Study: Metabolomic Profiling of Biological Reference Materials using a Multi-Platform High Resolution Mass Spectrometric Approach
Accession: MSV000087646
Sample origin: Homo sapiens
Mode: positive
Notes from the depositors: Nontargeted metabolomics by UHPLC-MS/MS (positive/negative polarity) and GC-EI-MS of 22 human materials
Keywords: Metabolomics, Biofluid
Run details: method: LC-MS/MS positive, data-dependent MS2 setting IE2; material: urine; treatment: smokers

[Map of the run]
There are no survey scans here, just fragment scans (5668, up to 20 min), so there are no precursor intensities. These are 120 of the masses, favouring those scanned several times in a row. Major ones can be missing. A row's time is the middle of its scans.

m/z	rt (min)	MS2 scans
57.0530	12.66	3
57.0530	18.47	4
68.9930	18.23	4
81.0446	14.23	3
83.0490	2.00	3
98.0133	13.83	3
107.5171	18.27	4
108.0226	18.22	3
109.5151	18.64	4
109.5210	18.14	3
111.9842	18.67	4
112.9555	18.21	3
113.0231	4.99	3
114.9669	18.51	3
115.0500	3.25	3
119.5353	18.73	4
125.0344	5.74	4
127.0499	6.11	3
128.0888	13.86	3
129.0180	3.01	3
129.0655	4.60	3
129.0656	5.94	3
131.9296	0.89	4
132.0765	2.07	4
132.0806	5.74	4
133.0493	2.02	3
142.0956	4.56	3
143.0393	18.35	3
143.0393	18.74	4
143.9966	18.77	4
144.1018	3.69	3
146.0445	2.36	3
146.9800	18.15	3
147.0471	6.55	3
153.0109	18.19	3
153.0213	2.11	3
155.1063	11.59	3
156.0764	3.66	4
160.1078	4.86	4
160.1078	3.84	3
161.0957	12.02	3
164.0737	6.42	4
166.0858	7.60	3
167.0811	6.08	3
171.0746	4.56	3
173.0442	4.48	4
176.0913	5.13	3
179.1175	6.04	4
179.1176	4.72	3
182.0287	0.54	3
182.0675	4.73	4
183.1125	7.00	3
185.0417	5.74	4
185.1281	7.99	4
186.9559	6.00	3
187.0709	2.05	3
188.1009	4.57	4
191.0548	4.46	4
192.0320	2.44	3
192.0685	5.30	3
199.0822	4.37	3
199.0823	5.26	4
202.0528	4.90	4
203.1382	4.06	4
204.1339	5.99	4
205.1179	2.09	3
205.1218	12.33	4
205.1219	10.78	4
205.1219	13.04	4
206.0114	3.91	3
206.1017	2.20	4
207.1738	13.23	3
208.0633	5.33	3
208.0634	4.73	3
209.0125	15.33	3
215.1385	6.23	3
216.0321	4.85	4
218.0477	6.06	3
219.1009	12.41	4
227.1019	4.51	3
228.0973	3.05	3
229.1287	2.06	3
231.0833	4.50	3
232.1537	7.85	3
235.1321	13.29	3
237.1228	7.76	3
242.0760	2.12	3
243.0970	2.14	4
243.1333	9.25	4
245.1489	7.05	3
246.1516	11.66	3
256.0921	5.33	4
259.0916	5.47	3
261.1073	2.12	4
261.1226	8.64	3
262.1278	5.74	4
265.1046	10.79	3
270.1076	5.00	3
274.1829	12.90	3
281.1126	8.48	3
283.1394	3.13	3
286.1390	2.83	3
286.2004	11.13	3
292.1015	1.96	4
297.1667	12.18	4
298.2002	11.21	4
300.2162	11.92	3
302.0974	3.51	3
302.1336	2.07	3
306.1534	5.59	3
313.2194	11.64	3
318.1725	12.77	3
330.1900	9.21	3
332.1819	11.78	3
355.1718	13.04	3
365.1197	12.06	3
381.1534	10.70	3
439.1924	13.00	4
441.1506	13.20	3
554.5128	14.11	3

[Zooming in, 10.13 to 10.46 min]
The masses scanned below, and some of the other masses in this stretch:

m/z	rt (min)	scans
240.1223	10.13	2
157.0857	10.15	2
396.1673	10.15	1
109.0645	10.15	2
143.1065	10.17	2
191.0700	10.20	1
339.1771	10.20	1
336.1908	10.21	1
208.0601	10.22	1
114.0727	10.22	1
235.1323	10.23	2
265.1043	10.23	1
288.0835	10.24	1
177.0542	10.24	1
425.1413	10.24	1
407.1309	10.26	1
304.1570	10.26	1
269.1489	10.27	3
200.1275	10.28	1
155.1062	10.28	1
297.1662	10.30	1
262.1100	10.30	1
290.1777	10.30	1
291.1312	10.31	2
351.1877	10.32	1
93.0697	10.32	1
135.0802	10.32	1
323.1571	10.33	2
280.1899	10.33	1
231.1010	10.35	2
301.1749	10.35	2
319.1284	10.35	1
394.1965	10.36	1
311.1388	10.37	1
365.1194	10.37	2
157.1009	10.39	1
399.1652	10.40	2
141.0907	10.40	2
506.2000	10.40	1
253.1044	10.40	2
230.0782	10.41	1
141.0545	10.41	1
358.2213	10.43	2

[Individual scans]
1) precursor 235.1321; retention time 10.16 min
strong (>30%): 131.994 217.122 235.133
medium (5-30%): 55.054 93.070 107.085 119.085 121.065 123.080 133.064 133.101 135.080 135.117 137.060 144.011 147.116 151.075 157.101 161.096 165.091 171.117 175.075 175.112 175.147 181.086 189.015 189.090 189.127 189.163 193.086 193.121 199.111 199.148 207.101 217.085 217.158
Losses from the precursor: H2O to 217.122, CH2O2 to 189.127, C2H4O2 to 175.112, CH2O2 + H2O to 171.117. Assigned product ions: 217.122 C14H17O2+, 189.127 C13H17O+, 175.112 C12H15O+, 175.075 C11H11O2+, 171.117 C13H15+, 135.080 C9H11O+. Composition C14H19O3+; not identified further.

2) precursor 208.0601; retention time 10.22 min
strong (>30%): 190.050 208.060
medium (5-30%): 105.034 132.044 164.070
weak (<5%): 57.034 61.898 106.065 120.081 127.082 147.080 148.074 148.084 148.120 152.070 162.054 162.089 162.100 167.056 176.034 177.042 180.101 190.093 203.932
Fragment formulas: 190.050 C10H8NO3+, 132.044 C8H6NO+. C10H10NO4+; most likely C10H9NO4 as [M+H]+. No structure assigned.

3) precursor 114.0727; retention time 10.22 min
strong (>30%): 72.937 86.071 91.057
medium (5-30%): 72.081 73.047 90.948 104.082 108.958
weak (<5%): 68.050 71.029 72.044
Formula: undetermined. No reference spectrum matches.

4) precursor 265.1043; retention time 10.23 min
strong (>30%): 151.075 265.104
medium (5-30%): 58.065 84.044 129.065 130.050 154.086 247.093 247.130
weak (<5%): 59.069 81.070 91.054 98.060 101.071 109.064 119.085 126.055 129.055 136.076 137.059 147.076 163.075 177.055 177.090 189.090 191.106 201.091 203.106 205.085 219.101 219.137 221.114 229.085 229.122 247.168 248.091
Losses from the precursor: H2O to 247.093. Ion formula probably C12H18NaO5+. This ion alone may not settle the call.

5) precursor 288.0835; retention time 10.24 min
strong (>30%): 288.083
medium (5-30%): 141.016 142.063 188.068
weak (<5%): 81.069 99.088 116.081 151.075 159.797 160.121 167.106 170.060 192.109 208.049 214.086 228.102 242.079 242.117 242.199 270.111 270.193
Fragment formulas: 188.068 C9H11NNaO2+, 167.106 C10H15O2+, 142.063 C8H9NNa+, 141.016 C4H6NaO4+. [M+Na]+ of C13H15NO5, probably N-succinyl-phenylalanine, O=C(O)CCC(=O)NC(Cc1ccccc1)C(=O)O.
Structure candidates for C13H15NO5 [M+Na]+, most likely first:
N-succinyl-phenylalanine, O=C(O)CCC(=O)NC(Cc1ccccc1)C(=O)O, p=0.77
something else, p=0.23

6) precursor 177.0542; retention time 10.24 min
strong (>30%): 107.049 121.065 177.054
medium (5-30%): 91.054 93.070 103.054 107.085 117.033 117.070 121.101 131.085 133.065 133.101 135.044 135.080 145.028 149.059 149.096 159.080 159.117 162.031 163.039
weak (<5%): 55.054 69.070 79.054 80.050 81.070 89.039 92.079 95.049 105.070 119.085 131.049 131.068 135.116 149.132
Fragment formulas: 149.059 C9H9O2+, 121.065 C8H9O+, 107.049 C7H7O+. Composition C10H9O3+; not identified further.

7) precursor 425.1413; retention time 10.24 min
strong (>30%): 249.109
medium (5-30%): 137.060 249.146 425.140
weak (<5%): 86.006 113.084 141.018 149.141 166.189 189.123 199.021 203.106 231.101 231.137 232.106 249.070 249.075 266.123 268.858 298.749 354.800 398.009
Losses from the precursor: C6H8O6 to 249.109. Fragments: 249.146 C13H22NaO3+, 249.109 C12H18NaO4+. C18H26NaO10+; most likely C18H26O10 as [M+Na]+. No structure assigned.

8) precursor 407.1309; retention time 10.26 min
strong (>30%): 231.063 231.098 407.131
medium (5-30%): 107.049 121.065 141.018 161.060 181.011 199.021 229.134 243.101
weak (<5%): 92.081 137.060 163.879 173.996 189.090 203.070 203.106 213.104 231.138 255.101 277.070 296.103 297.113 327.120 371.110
Losses from the precursor: C6H8O6 to 231.098. Ion formula probably C18H24NaO9+. This ion alone may not settle the call.

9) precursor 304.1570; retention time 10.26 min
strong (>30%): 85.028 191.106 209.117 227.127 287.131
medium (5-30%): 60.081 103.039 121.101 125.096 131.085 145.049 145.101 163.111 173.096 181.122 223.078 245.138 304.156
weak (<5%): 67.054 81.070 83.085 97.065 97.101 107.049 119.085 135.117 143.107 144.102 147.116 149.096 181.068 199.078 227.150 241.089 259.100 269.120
Peaks explained: 287.131 C14H23O4S+, 227.127 C12H19O4+, 209.117 C12H17O3+, 191.106 C12H15O2+, 145.049 C6H9O4+, 85.028 C4H5O2+. Ion formula probably C14H26NO4S+.

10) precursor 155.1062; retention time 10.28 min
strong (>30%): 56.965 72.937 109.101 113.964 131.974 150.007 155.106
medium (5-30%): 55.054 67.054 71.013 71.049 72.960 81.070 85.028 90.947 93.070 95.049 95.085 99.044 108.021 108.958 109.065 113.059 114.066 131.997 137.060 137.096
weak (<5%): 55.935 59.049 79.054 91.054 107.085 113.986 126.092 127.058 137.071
Losses from the precursor: H2O to 137.096, CH2O2 to 109.101, C4H8 to 99.044, C2H4O2 to 95.085. Assigned ions: 109.101 C8H13+, 67.054 C5H7+. C9H15O2+; most likely C9H14O2 as [M+H]+. No structure assigned. Much of the strong signal is not assigned to this ion.

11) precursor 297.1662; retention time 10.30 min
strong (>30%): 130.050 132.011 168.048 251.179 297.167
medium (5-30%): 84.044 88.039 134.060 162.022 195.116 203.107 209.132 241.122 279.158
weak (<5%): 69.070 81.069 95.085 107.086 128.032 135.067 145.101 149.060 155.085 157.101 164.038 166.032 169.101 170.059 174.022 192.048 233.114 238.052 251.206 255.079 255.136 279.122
Ion formula probably C14H26NaO5+. The call may need more than this one scan. Much of the strong signal is not assigned to this ion.

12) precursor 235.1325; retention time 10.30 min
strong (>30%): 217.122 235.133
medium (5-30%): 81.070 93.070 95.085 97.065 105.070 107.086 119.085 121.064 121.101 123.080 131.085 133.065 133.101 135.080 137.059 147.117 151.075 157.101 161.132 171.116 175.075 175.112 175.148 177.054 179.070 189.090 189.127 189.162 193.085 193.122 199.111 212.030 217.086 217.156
Fragment formulas: 217.122 C14H17O2+, 199.111 C14H15O+, 189.127 C13H17O+, 179.070 C10H11O3+, 175.075 C11H11O2+, 171.116 C13H15+. Composition C14H19O3+; not identified further.

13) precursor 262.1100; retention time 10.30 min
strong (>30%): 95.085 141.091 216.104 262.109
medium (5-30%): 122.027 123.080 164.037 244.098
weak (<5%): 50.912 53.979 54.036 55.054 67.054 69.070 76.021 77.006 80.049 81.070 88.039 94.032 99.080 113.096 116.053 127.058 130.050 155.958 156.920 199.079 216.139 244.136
C11H20NO4S+; most likely C11H19NO4S as [M+H]+. No structure assigned.

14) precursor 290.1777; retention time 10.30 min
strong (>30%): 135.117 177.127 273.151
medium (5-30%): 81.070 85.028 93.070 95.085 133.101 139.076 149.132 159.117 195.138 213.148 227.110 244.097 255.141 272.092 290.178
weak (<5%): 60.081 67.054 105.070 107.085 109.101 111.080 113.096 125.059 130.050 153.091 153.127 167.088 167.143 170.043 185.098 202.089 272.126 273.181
Fragments: 273.151 C14H25O3S+, 195.138 C12H19O2+, 177.127 C12H17O+, 135.117 C10H15+. C14H28NO3S+; most likely C14H24O3S as [M+NH4]+. No structure assigned.

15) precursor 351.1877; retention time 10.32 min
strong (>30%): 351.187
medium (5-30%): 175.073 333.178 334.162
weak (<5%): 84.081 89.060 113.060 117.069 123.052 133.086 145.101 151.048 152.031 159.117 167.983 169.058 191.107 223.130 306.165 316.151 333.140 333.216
Losses from the precursor: NH3 to 334.162, H2O to 333.178, H2O + NH3 to 316.151. Fragments: 333.178 C16H26N2NaO4+, 175.073 C9H12NaO2+. Ion formula probably C16H28N2NaO5+.

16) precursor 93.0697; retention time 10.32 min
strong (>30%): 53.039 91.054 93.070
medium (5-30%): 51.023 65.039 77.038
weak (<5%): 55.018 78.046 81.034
Assigned ions: 65.039 C5H5+, 53.039 C4H5+, 51.023 C4H3+. Composition C7H9+; not identified further.

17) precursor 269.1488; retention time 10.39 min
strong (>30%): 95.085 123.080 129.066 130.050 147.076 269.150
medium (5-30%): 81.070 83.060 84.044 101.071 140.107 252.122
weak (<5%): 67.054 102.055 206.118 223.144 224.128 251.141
Assigned ions: 147.076 C5H11N2O3+, 130.050 C5H8NO3+. Level 3: related to the [M+H]+ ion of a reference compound, CCCCC=CC(=O)NC(CCC(N)=O)C(=O)O, with +C (+12.0000 Da). Formula C13H20N2O4, [M+H]+.

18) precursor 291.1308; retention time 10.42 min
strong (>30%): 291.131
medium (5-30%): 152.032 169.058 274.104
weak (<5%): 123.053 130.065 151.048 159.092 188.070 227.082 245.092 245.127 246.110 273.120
Appears at about the same time as scan 17, and the two masses fit one molecule, C13H20N2O4, as [M+H]+ there and [M+Na]+ here. That would make the ion C13H20N2NaO4+.

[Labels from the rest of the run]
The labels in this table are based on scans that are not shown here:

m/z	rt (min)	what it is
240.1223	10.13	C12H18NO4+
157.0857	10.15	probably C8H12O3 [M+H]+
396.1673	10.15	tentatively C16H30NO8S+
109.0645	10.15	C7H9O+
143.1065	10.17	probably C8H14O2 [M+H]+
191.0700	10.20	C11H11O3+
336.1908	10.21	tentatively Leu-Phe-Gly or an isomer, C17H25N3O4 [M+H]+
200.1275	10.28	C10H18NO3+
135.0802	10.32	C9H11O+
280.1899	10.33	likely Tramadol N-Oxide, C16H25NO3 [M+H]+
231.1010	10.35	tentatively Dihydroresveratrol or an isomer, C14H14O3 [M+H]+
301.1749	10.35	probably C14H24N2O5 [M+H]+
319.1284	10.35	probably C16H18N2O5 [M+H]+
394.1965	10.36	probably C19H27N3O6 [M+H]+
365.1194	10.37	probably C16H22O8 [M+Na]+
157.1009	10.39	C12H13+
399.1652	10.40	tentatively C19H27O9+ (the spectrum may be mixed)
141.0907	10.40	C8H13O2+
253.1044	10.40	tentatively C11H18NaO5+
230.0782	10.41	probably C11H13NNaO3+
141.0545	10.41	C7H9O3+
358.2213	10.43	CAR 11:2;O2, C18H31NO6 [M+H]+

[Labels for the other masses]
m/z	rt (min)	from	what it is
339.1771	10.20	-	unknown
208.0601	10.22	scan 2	probably C10H9NO4 [M+H]+
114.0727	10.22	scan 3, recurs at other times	unknown (perhaps background, or a peak's tail)
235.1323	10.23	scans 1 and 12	C14H19O3+
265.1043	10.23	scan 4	tentatively C12H18NaO5+
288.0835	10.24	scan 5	likely N-succinyl-phenylalanine, C13H15NO5 [M+Na]+
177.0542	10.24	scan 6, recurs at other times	C10H9O3+ (perhaps background, or a peak's tail)
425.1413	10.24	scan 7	probably C18H26O10 [M+Na]+
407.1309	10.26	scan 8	tentatively C18H24NaO9+
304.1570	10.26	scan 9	tentatively C14H26NO4S+
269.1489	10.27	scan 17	probably C13H20N2O4 [M+H]+
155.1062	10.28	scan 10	probably C9H14O2 [M+H]+ (the spectrum may be mixed)
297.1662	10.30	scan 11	tentatively C14H26NaO5+ (the spectrum may be mixed)
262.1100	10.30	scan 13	probably C11H19NO4S [M+H]+
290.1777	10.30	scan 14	probably C14H24O3S [M+NH4]+
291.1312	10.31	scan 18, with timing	probably [M+Na]+ of the molecule that gives 269.1489 (C13H20N2O4)
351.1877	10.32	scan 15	tentatively C16H28N2NaO5+
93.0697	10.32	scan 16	probably C7H9+
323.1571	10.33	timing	probably [M+Na]+ of the molecule that gives 301.1749 (C14H24N2O5)
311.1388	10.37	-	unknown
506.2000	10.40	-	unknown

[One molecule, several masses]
- At 10.27 min, 2 masses probably come from one molecule, C13H20N2O4: 269.1489 [M+H]+ and 291.1312 [M+Na]+.
- At 10.35 min, 2 masses probably come from one molecule, C14H24N2O5: 301.1749 [M+H]+ and 323.1571 [M+Na]+.